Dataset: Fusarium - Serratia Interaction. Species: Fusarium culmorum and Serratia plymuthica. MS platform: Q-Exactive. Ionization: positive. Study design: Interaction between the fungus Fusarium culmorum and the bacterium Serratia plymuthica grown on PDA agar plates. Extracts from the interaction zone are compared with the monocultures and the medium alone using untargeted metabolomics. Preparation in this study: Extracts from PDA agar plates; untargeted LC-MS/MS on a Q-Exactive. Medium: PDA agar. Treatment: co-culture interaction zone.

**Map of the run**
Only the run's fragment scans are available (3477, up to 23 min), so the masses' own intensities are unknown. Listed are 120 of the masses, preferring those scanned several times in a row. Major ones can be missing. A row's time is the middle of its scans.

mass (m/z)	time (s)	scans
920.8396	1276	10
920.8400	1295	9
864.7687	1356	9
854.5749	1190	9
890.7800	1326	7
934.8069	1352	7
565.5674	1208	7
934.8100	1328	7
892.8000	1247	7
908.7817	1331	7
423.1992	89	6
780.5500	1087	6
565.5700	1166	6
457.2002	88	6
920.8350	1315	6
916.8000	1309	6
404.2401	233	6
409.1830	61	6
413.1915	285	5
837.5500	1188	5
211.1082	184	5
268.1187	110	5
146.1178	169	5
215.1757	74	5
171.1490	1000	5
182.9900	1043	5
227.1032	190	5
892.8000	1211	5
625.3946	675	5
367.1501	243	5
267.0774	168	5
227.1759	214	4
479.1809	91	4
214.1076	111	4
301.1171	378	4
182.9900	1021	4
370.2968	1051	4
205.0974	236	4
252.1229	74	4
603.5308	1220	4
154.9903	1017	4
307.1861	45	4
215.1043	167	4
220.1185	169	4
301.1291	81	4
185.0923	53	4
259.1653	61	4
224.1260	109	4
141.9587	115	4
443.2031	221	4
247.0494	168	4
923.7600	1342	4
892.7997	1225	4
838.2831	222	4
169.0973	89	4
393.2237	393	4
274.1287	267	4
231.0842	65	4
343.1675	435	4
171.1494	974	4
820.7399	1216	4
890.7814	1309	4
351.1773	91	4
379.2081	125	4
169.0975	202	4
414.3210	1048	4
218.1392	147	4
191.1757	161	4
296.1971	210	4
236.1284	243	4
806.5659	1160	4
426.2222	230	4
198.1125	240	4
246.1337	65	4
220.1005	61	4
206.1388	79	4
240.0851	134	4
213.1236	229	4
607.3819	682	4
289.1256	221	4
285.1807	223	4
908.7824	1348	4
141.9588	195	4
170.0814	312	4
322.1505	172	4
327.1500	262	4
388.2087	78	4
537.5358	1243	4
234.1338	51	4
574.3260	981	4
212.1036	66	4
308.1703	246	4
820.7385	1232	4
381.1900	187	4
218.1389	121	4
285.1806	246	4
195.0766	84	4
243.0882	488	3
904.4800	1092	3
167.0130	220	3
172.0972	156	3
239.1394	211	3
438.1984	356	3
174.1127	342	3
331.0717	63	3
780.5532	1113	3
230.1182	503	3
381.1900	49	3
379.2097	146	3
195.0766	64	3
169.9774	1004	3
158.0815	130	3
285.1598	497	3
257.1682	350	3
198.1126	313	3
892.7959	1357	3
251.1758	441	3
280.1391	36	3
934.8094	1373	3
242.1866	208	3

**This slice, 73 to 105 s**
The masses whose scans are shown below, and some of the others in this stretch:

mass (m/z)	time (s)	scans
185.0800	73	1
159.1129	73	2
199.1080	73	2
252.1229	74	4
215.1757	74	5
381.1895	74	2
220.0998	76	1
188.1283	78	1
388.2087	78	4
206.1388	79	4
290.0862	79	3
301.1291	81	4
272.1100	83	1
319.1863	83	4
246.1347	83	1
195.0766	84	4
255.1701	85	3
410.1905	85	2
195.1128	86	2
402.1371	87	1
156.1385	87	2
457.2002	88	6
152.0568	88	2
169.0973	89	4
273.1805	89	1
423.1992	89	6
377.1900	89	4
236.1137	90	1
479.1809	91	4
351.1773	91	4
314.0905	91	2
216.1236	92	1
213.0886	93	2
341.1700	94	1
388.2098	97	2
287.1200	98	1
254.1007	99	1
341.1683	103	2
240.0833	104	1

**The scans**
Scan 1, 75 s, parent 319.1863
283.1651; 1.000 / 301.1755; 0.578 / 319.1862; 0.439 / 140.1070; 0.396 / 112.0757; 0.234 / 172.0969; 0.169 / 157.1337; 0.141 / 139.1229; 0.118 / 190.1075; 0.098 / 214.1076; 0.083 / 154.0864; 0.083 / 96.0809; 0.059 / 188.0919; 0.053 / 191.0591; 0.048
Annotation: Ion C14H27N2O6+, likely [M+H]+ of C14H26N2O6; structure open.
Peaks:
- 96.0809 C6H10N+
- 112.0757 C6H10NO+
- 139.1229 C8H15N2+ loss of C6H12O6
- 140.1070 C8H14NO+ loss of C6H13NO5
- 154.0864 C8H12NO2+ loss of C6H15NO4
- 157.1337 C8H17N2O+ loss of C6H10O5
- 172.0969 C8H14NO3+ loss of C6H13NO3
- 188.0919 C8H14NO4+ loss of C6H13NO2
- 190.1075 C8H16NO4+ loss of C6H11NO2
- 214.1076 C10H16NO4+ loss of C4H11NO2
- 283.1651 C14H23N2O4+ loss of 2 H2O
- 301.1755 C14H25N2O5+ loss of H2O
- 319.1862 precursor

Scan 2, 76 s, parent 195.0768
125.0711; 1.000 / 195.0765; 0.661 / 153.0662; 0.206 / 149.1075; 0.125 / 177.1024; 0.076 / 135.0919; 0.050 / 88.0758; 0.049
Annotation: Ion formula C9H11N2O3+; adduct and structure open.
Peaks:
- 125.0711 C6H9N2O+ loss of C3H2O2
- 153.0662 C7H9N2O2+ loss of C2H2O
- 195.0765 precursor

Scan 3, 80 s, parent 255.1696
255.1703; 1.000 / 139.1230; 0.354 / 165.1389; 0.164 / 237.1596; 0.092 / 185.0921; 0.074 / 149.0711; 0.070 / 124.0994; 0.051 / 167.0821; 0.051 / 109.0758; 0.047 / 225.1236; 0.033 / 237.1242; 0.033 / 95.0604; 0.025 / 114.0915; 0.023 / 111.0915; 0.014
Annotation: Neutral losses: H2O to 237.1596. Ranked ion formulas (unconfirmed): C13H23N2O3+ 0.87. The first would be C13H22N2O3 as [M+H]+. Under C13H23N2O3+: assigned ions: 237.1596 C13H21N2O2+, 225.1236 C11H17N2O3+, 185.0921 C8H13N2O3+, 167.0821 C8H11N2O2+, 165.1389 C10H17N2+, 139.1230 C8H15N2+, 114.0915 C6H12NO+, 111.0915 C6H11N2+, 109.0758 C6H9N2+, 95.0604 C5H7N2+. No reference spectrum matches.

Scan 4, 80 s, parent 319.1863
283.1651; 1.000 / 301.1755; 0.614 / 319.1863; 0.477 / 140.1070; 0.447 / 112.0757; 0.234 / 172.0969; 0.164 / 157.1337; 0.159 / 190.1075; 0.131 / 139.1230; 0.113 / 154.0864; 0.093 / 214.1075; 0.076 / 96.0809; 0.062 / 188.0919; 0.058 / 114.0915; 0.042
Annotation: Ion C14H27N2O6+, likely [M+H]+ of C14H26N2O6; structure open.
Peaks:
- 96.0809 C6H10N+
- 112.0757 C6H10NO+
- 114.0915 C6H12NO+
- 139.1230 C8H15N2+ loss of C6H12O6
- 140.1070 C8H14NO+ loss of C6H13NO5
- 154.0864 C8H12NO2+ loss of C6H15NO4
- 157.1337 C8H17N2O+ loss of C6H10O5
- 172.0969 C8H14NO3+ loss of C6H13NO3
- 188.0919 C8H14NO4+ loss of C6H13NO2
- 190.1075 C8H16NO4+ loss of C6H11NO2
- 214.1075 C10H16NO4+ loss of C4H11NO2
- 283.1651 C14H23N2O4+ loss of 2 H2O
- 301.1755 C14H25N2O5+ loss of H2O
- 319.1863 precursor

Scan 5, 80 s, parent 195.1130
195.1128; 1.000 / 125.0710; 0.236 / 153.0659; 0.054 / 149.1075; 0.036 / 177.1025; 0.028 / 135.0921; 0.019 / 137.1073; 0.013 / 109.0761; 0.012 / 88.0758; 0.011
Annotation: Ion C10H15N2O2+, likely [M+H]+ of C10H14N2O2; structure open.
Ranked candidates for C10H14N2O2 [M+H]+:
- 0.47 O=C1C2CCCN2C(=O)C2CCCN12
- 0.15 C=CCC1NC(=O)C2CCCN2C1=O
- 0.06 3,6-bis(prop-2-enyl)piperazine-2,5-dione, C=CCC1NC(=O)C(CC=C)NC1=O
- 0.32 not listed
Peaks:
- 88.0758 C4H10NO+ loss of C6H5NO
- 109.0761 C6H9N2+ loss of C4H6O2
- 125.0710 C6H9N2O+ loss of C4H6O
- 135.0921 C8H11N2+ loss of C2H4O2
- 137.1073 C8H13N2+ loss of C2H2O2
- 149.1075 C9H13N2+ loss of CH2O2
- 153.0659 C7H9N2O2+ loss of C3H6
- 177.1025 C10H13N2O+ loss of H2O
- 195.1128 precursor

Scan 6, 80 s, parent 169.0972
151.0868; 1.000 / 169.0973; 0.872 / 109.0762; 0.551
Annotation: Ion C8H13N2O2+, likely [M+H]+ of C8H12N2O2; structure open. Likely class: Azoles.
Peaks:
- 109.0762 C6H9N2+ loss of C2H4O2
- 151.0868 C8H11N2O+ loss of H2O
- 169.0973 precursor

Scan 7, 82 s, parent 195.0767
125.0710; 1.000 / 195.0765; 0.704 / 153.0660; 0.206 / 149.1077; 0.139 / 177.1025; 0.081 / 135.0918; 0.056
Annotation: Ion formula C9H11N2O3+; adduct and structure open.
Peaks:
- 125.0710 C6H9N2O+ loss of C3H2O2
- 153.0660 C7H9N2O2+ loss of C2H2O
- 195.0765 precursor

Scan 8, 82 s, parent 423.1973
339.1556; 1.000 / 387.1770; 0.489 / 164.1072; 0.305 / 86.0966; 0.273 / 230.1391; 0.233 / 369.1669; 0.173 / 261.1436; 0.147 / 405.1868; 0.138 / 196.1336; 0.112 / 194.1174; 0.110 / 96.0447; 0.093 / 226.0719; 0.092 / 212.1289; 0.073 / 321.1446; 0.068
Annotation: Ion C17H31N2O10+, likely [M+H]+ of C17H30N2O10; structure open. Likely class: Carboxylic acids and derivatives.
Ranked candidates for C17H30N2O10 [M+H]+:
- 0.14 CC(C)CC(NCC(=O)C(O)C(O)C(O)CO)C(=O)NC(CCC(=O)O)C(=O)O (in silico)
- 0.05 N-Fructosyl isoleucylglutamate, CCC(C)C(NCC1(O)OCC(O)C(O)C1O)C(=O)NC(CCC(=O)O)C(=O)O
- 0.03 CCC(C)C(NCC(=O)C(O)C(O)C(O)CO)C(=O)NC(CCC(=O)O)C(=O)O (in silico)
- 0.78 not listed
Peaks:
- 86.0966 C5H12N+
- 96.0447 C5H6NO+
- 164.1072 C10H14NO+
- 194.1174 C11H16NO2+
- 196.1336 C11H18NO2+
- 212.1289 C11H18NO3+
- 226.0719 C10H12NO5+
- 230.1391 C11H20NO4+ loss of C6H11NO6
- 261.1436 C11H21N2O5+ loss of C6H10O5
- 321.1446 C16H21N2O5+
- 339.1556 C16H23N2O6+
- 369.1669 C17H25N2O7+ loss of 3 H2O
- 387.1770 C17H27N2O8+ loss of 2 H2O
- 405.1868 C17H29N2O9+ loss of H2O

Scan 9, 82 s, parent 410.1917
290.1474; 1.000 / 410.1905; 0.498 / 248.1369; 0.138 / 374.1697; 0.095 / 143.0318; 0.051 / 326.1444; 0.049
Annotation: Ion C17H29N3NaO7+, likely [M+Na]+ of C17H29N3O7; structure open. Likely class: Carboxylic acids and derivatives. Another ion of the same compound would help confirm this.
Peaks:
- 143.0318 C4H8NaO4+
- 248.1369 C11H19N3NaO2+ loss of C6H10O5
- 290.1474 C13H21N3NaO3+ loss of C4H8O4
- 410.1905 precursor

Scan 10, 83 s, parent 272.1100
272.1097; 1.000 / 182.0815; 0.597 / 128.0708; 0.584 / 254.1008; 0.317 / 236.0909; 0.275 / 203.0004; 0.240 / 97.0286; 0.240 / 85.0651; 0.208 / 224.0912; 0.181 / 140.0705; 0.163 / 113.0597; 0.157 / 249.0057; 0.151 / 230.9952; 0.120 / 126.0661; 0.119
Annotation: Small ions: 128.0708 C6H10NO2+, 126.0661 C5H8N3O+, 85.0651 C5H9O+. Ranked ion formulas (unconfirmed): C10H19NNaO6+ 0.36. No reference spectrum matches.

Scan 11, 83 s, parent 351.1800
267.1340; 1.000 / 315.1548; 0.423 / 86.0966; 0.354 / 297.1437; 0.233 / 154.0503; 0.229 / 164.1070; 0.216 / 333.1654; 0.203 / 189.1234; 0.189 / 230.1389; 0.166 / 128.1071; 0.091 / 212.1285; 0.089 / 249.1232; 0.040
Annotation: Small ions: 86.0966 C5H12N+. Formula: undetermined. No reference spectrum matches.

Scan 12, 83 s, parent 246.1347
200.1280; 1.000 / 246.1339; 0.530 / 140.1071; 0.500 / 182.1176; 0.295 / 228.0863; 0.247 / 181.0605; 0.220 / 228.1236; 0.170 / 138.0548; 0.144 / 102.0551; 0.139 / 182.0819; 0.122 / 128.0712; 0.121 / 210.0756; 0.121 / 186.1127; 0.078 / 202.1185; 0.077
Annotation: Ion C11H20NO5+, likely [M+H]+ of C11H19NO5; structure open.
Peaks:
- 102.0551 C4H8NO2+ loss of C7H12O3
- 128.0712 C6H10NO2+ loss of C5H10O3
- 140.1071 C8H14NO+ loss of C3H6O4
- 182.0819 C9H12NO3+
- 182.1176 C10H16NO2+ loss of CH2O2 + H2O
- 186.1127 C9H16NO3+ loss of C2H4O2
- 200.1280 C10H18NO3+ loss of CH2O2
- 228.1236 C11H18NO4+ loss of H2O
- 246.1339 precursor

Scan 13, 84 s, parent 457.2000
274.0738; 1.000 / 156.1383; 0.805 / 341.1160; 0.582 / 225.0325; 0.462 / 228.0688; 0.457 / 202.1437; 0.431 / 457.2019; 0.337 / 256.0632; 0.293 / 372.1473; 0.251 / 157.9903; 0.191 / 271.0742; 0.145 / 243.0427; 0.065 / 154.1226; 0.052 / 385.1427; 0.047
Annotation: Ranked ion formulas (unconfirmed): C21H33N2O7S+ 0.37. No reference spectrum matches.

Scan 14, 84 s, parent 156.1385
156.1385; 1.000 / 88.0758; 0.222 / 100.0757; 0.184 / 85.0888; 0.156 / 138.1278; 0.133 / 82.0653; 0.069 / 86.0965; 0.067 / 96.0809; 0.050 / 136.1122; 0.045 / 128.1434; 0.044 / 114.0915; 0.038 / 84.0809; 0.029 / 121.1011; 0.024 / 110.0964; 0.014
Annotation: Ion formula C9H18NO+; adduct and structure open.
Peaks:
- 82.0653 C5H8N+ loss of C4H10O
- 84.0809 C5H10N+ loss of C4H8O
- 86.0965 C5H12N+ loss of C4H6O
- 88.0758 C4H10NO+ loss of C5H8
- 96.0809 C6H10N+ loss of C3H8O
- 100.0757 C5H10NO+ loss of C4H8
- 110.0964 C7H12N+ loss of C2H6O
- 114.0915 C6H12NO+ loss of C3H6
- 121.1011 C9H13+ loss of H2O + NH3
- 128.1434 C8H18N+ loss of CO
- 138.1278 C9H16N+ loss of H2O
- 156.1385 precursor

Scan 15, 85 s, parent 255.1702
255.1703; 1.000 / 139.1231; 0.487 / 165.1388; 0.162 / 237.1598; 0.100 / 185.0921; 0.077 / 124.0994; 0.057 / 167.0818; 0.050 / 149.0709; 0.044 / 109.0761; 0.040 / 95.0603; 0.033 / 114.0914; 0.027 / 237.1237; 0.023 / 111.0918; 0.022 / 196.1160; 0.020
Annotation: Tentative composition C13H23N2O3+. Another ion of the same compound would help confirm this.
Peaks:
- 95.0603 C5H7N2+ loss of C8H16O3
- 109.0761 C6H9N2+ loss of C7H14O3
- 111.0918 C6H11N2+ loss of C7H12O3
- 114.0914 C6H12NO+ loss of C7H11NO2
- 139.1231 C8H15N2+ loss of C5H8O3
- 165.1388 C10H17N2+ loss of C3H6O3
- 167.0818 C8H11N2O2+ loss of C5H12O
- 185.0921 C8H13N2O3+ loss of C5H10
- 237.1598 C13H21N2O2+ loss of H2O
- 255.1703 precursor

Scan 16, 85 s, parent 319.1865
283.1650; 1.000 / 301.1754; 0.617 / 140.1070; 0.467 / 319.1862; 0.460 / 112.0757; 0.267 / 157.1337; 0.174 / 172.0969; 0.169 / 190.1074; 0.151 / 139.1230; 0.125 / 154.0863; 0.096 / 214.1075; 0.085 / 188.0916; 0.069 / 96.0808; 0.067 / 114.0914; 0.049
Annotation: Ion C14H27N2O6+, likely [M+H]+ of C14H26N2O6; structure open.
Peaks:
- 96.0808 C6H10N+
- 112.0757 C6H10NO+
- 114.0914 C6H12NO+
- 139.1230 C8H15N2+ loss of C6H12O6
- 140.1070 C8H14NO+ loss of C6H13NO5
- 154.0863 C8H12NO2+ loss of C6H15NO4
- 157.1337 C8H17N2O+ loss of C6H10O5
- 172.0969 C8H14NO3+ loss of C6H13NO3
- 188.0916 C8H14NO4+ loss of C6H13NO2
- 190.1074 C8H16NO4+ loss of C6H11NO2
- 214.1075 C10H16NO4+ loss of C4H11NO2
- 283.1650 C14H23N2O4+ loss of 2 H2O
- 301.1754 C14H25N2O5+ loss of H2O
- 319.1862 precursor

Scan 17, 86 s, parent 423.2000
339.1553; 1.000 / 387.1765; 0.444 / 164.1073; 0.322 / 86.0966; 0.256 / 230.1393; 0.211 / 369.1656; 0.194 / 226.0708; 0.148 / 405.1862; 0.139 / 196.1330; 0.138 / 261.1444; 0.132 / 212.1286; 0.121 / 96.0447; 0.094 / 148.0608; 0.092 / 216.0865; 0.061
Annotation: Ion C17H31N2O10+, likely [M+H]+ of C17H30N2O10; structure open. Likely class: Carboxylic acids and derivatives.
Ranked candidates for C17H30N2O10 [M+H]+:
- 0.14 CC(C)CC(NCC(=O)C(O)C(O)C(O)CO)C(=O)NC(CCC(=O)O)C(=O)O (in silico)
- 0.05 N-Fructosyl isoleucylglutamate, CCC(C)C(NCC1(O)OCC(O)C(O)C1O)C(=O)NC(CCC(=O)O)C(=O)O
- 0.03 CCC(C)C(NCC(=O)C(O)C(O)C(O)CO)C(=O)NC(CCC(=O)O)C(=O)O (in silico)
- 0.78 not listed
Peaks:
- 86.0966 C5H12N+
- 96.0447 C5H6NO+
- 148.0608 C5H10NO4+
- 164.1073 C10H14NO+
- 196.1330 C11H18NO2+
- 212.1286 C11H18NO3+
- 216.0865 C9H14NO5+
- 226.0708 C10H12NO5+
- 230.1393 C11H20NO4+ loss of C6H11NO6
- 261.1444 C11H21N2O5+ loss of C6H10O5
- 339.1553 C16H23N2O6+
- 369.1656 C17H25N2O7+ loss of 3 H2O
- 387.1765 C17H27N2O8+ loss of 2 H2O
- 405.1862 C17H29N2O9+ loss of H2O

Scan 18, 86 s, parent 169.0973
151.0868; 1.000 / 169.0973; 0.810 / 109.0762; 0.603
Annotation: Ion C8H13N2O2+, likely [M+H]+ of C8H12N2O2; structure open. Likely class: Azoles.
Peaks:
- 109.0762 C6H9N2+ loss of C2H4O2
- 151.0868 C8H11N2O+ loss of H2O
- 169.0973 precursor

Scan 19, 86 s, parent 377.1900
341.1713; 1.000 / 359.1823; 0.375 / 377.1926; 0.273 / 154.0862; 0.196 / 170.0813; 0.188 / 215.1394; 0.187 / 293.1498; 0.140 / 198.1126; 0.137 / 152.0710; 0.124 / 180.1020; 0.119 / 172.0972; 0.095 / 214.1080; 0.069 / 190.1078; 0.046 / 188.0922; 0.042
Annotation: Small ions: 172.0972 C8H14NO3+, 152.0710 C8H10NO2+. Ranked ion formulas (unconfirmed): C16H29N2O8+ 0.39. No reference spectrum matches.

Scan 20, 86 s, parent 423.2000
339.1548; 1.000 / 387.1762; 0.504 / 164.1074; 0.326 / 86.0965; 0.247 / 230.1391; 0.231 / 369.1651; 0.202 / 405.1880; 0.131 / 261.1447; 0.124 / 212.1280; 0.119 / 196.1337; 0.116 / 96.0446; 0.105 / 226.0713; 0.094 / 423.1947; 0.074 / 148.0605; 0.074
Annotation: Ion C17H31N2O10+, likely [M+H]+ of C17H30N2O10; structure open. Likely class: Carboxylic acids and derivatives.
Ranked candidates for C17H30N2O10 [M+H]+:
- 0.14 CC(C)CC(NCC(=O)C(O)C(O)C(O)CO)C(=O)NC(CCC(=O)O)C(=O)O (in silico)
- 0.05 N-Fructosyl isoleucylglutamate, CCC(C)C(NCC1(O)OCC(O)C(O)C1O)C(=O)NC(CCC(=O)O)C(=O)O
- 0.03 CCC(C)C(NCC(=O)C(O)C(O)C(O)CO)C(=O)NC(CCC(=O)O)C(=O)O (in silico)
- 0.78 not listed
Peaks:
- 86.0965 C5H12N+
- 96.0446 C5H6NO+
- 148.0605 C5H10NO4+
- 164.1074 C10H14NO+
- 196.1337 C11H18NO2+
- 212.1280 C11H18NO3+
- 226.0713 C10H12NO5+
- 230.1391 C11H20NO4+ loss of C6H11NO6
- 261.1447 C11H21N2O5+ loss of C6H10O5
- 339.1548 C16H23N2O6+
- 369.1651 C17H25N2O7+ loss of 3 H2O
- 387.1762 C17H27N2O8+ loss of 2 H2O
- 405.1880 C17H29N2O9+ loss of H2O
- 423.1947 precursor

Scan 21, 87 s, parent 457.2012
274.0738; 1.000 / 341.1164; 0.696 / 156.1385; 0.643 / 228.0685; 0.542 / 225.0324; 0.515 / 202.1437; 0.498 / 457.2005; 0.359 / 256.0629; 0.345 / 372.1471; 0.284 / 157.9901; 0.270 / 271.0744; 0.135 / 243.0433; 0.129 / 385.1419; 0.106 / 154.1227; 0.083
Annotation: Small ions: 156.1385 C9H18NO+. Ranked ion formulas (unconfirmed): C21H33N2O7S+ 0.47. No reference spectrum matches.

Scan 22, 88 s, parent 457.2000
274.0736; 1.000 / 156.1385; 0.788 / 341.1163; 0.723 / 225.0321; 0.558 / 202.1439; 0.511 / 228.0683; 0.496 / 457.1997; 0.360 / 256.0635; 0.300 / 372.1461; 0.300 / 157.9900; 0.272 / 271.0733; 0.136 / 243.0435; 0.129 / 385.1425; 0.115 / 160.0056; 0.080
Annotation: Small ions: 156.1385 C9H18NO+. Ranked ion formulas (unconfirmed): C21H33N2O7S+ 0.39. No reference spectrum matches.

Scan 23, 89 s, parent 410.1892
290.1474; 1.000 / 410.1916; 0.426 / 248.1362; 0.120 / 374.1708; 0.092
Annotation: Ion C17H29N3NaO7+, likely [M+Na]+ of C17H29N3O7; structure open. Another ion of the same compound would help confirm this.
Peaks:
- 248.1362 C11H19N3NaO2+ loss of C6H10O5
- 290.1474 C13H21N3NaO3+ loss of C4H8O4
- 410.1916 precursor

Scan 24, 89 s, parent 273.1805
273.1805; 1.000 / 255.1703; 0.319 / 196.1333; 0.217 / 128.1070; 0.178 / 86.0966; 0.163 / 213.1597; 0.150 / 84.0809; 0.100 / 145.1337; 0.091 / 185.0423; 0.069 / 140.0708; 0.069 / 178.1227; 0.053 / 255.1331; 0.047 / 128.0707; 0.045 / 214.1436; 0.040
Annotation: Ion C13H25N2O4+, likely [M+H]+ of C13H24N2O4; structure open.
Ranked candidates for C13H24N2O4 [M+H]+:
- 0.19 CC(=O)NCCCCCNC(=O)CCCCC(=O)O (in silico)
- 0.81 not listed
Peaks:
- 84.0809 C5H10N+ loss of C8H15NO4
- 86.0966 C5H12N+ loss of C8H13NO4
- 128.0707 C6H10NO2+ loss of C7H15NO2
- 128.1070 C7H14NO+ loss of C6H11NO3
- 140.0708 C7H10NO2+ loss of C6H15NO2
- 145.1337 C7H17N2O+ loss of C6H8O3
- 178.1227 C11H16NO+
- 196.1333 C11H18NO2+ loss of C2H7NO2
- 213.1597 C11H21N2O2+ loss of C2H4O2
- 214.1436 C11H20NO3+ loss of C2H5NO
- 255.1703 C13H23N2O3+ loss of H2O
- 273.1805 precursor

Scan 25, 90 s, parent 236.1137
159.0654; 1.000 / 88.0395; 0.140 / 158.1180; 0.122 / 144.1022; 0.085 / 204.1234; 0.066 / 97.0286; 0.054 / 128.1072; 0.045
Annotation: Ion C9H18NO6+, likely [M+NH4]+ of C9H14O6; structure open. This scan alone may not settle the call.
Ranked candidates for C9H14O6 [M+NH4]+:
- 0.31 triacetin, CC(=O)OCC(COC(C)=O)OC(C)=O
- 0.04 CC(=O)OCC1OCOC2COCOC21
- 0.03 [2-(acetyloxymethyl)-1,3-dioxolan-2-yl]methyl acetate, CC(=O)OCC1(COC(C)=O)OCCO1
- 0.62 not listed
Peaks:
- 97.0286 C5H5O2+
- 158.1180 C8H16NO2+ loss of CH2O4
- 159.0654 C7H11O4+ loss of C2H7NO2

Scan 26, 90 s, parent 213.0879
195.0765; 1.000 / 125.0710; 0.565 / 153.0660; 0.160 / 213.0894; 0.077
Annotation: [M+H]+ of C9H12N2O4; a weak lead is O=C(O)CC1NC(=O)C2CCCN2C1=O or something close to it.
Peaks:
- 125.0710 C6H9N2O+ loss of C3H4O3
- 153.0660 C7H9N2O2+ loss of C2H4O2
- 195.0765 C9H11N2O3+ loss of H2O
- 213.0894 precursor

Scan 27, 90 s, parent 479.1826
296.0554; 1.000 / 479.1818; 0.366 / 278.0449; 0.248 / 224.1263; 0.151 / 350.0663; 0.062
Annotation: Ranked ion formulas (unconfirmed): C26H27N2O7+ 0.26. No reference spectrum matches.

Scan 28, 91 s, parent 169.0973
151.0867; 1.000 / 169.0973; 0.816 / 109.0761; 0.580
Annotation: Ion C8H13N2O2+, likely [M+H]+ of C8H12N2O2; structure open. Likely class: Azoles.
Peaks:
- 109.0761 C6H9N2+ loss of C2H4O2
- 151.0867 C8H11N2O+ loss of H2O
- 169.0973 precursor

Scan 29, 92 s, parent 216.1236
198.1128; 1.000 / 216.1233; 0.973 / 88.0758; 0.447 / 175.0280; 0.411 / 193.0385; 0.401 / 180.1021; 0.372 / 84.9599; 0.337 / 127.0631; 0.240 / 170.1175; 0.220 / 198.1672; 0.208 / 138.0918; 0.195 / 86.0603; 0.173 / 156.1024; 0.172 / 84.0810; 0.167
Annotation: Ion C10H18NO4+, likely [M+H]+ of C10H17NO4; structure open.
Peaks:
- 84.0810 C5H10N+ loss of C5H8O4
- 86.0603 C4H8NO+ loss of C6H10O3
- 88.0758 C4H10NO+ loss of C6H8O3
- 138.0918 C8H12NO+ loss of C2H6O3
- 156.1024 C8H14NO2+ loss of C2H4O2
- 170.1175 C9H16NO2+ loss of CH2O2
- 180.1021 C10H14NO2+ loss of 2 H2O
- 198.1128 C10H16NO3+ loss of H2O
- 216.1233 precursor

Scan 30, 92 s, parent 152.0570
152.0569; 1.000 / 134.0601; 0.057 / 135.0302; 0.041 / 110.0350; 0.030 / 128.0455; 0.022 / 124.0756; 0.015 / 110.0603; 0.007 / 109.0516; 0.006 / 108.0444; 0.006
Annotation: Ion formula C5H6N5O+; adduct and structure open.

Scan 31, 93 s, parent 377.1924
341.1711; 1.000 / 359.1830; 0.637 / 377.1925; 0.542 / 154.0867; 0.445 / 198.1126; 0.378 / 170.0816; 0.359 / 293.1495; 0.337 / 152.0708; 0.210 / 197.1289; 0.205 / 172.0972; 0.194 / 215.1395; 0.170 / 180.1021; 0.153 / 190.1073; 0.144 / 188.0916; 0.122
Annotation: Neutral losses: H2O to 359.1830, 2 H2O to 341.1711, C6H10O5 to 215.1395, C6H12O6 to 197.1289. Ranked ion formulas (unconfirmed): C16H29N2O8+ 0.84. The first would be C16H28N2O8 as [M+H]+. Under C16H29N2O8+: peaks explained: 359.1830 C16H27N2O7+, 341.1711 C16H25N2O6+, 293.1495 C15H21N2O4+, 215.1395 C10H19N2O3+, 198.1126 C10H16NO3+, 197.1289 C10H17N2O2+, 190.1073 C8H16NO4+, 188.0916 C8H14NO4+, 180.1021 C10H14NO2+, 172.0972 C8H14NO3+, 170.0816 C8H12NO3+, 154.0867 C8H12NO2+, 152.0708 C8H10NO2+. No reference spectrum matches.

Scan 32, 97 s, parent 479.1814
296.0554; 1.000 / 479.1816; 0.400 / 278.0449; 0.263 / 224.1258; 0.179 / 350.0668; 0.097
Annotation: Ranked ion formulas (unconfirmed): C26H27N2O7+ 0.61. The first would be C26H26N2O7 as [M+H]+. Under C26H27N2O7+: assigned product ions: 350.0668 C19H12NO6+, 296.0554 C16H10NO5+. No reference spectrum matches.

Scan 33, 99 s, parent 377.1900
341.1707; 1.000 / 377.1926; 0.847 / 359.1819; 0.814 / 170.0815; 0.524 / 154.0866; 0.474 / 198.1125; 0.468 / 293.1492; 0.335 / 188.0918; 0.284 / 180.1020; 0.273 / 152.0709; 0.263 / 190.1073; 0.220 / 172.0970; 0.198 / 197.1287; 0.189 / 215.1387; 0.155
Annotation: Small ions: 170.0815 C8H12NO3+, 154.0866 C8H12NO2+, 152.0709 C8H10NO2+. Ranked ion formulas (unconfirmed): C16H29N2O8+ 0.42. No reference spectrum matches.

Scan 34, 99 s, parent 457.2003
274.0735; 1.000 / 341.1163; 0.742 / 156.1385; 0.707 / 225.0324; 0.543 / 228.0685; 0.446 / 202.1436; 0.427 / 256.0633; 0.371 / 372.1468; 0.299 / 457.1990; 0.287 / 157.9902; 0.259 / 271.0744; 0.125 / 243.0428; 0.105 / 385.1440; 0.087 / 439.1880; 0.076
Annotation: Small ions: 156.1385 C9H18NO+. Ranked ion formulas (unconfirmed): C21H33N2O7S+ 0.41. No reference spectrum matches.

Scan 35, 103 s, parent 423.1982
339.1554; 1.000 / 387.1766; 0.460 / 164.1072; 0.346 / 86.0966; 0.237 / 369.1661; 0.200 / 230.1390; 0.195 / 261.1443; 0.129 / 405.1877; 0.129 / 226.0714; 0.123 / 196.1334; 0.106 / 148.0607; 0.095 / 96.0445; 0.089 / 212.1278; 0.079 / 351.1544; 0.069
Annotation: Ion C17H31N2O10+, likely [M+H]+ of C17H30N2O10; structure open. Likely class: Carboxylic acids and derivatives.
Ranked candidates for C17H30N2O10 [M+H]+:
- 0.14 CC(C)CC(NCC(=O)C(O)C(O)C(O)CO)C(=O)NC(CCC(=O)O)C(=O)O (in silico)
- 0.05 N-Fructosyl isoleucylglutamate, CCC(C)C(NCC1(O)OCC(O)C(O)C1O)C(=O)NC(CCC(=O)O)C(=O)O
- 0.03 CCC(C)C(NCC(=O)C(O)C(O)C(O)CO)C(=O)NC(CCC(=O)O)C(=O)O (in silico)
- 0.78 not listed
Peaks:
- 86.0966 C5H12N+
- 96.0445 C5H6NO+
- 148.0607 C5H10NO4+
- 164.1072 C10H14NO+
- 196.1334 C11H18NO2+
- 212.1278 C11H18NO3+
- 226.0714 C10H12NO5+
- 230.1390 C11H20NO4+ loss of C6H11NO6
- 261.1443 C11H21N2O5+ loss of C6H10O5
- 339.1554 C16H23N2O6+
- 351.1544 C17H23N2O6+
- 369.1661 C17H25N2O7+ loss of 3 H2O
- 387.1766 C17H27N2O8+ loss of 2 H2O
- 405.1877 C17H29N2O9+ loss of H2O

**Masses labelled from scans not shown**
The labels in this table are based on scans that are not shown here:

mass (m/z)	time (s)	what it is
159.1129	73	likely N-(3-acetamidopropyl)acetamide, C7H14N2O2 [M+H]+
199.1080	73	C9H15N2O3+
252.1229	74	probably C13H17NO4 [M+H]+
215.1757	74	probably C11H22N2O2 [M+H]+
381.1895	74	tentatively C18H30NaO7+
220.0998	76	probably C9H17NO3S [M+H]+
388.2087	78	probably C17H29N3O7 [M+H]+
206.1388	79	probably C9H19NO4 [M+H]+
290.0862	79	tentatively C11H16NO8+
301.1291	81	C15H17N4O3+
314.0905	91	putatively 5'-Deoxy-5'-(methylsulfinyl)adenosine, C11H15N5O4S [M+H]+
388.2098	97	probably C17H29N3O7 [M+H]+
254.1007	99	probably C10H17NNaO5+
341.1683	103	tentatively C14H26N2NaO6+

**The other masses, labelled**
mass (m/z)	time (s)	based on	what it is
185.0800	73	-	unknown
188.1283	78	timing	probably [M+H-H2O]+ of the molecule that gives 206.1388 (C9H19NO4)
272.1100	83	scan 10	unknown
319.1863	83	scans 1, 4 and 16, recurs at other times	probably C14H26N2O6 [M+H]+ (perhaps background, or a peak's tail)
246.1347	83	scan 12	probably C11H19NO5 [M+H]+
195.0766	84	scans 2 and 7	C9H11N2O3+
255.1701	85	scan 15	tentatively C13H23N2O3+
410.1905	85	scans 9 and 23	probably C17H29N3O7 [M+Na]+
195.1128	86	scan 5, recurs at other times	probably C10H14N2O2 [M+H]+ (perhaps background, or a peak's tail)
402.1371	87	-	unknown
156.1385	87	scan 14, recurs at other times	C9H18NO+ (perhaps background, or a peak's tail)
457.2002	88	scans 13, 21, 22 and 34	unknown
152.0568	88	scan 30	probably C5H6N5O+
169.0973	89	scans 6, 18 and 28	probably C8H12N2O2 [M+H]+
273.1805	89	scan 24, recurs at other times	probably C13H24N2O4 [M+H]+ (perhaps background, or a peak's tail)
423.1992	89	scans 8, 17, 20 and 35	probably C17H30N2O10 [M+H]+
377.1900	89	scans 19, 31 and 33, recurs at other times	unknown (perhaps background, or a peak's tail)
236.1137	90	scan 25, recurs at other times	probably C9H14O6 [M+NH4]+ (perhaps background, or a peak's tail)
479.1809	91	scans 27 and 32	unknown
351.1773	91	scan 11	unknown
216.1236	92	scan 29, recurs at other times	probably C10H17NO4 [M+H]+ (perhaps background, or a peak's tail)
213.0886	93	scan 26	tentatively O=C(O)CC1NC(=O)C2CCCN2C1=O or an isomer, C9H12N2O4 [M+H]+
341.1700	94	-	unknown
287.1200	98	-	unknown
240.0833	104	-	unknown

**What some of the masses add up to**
- At 79 s, 2 masses probably come from one molecule, C9H19NO4: 206.1388 [M+H]+ and 188.1283 [M+H-H2O]+.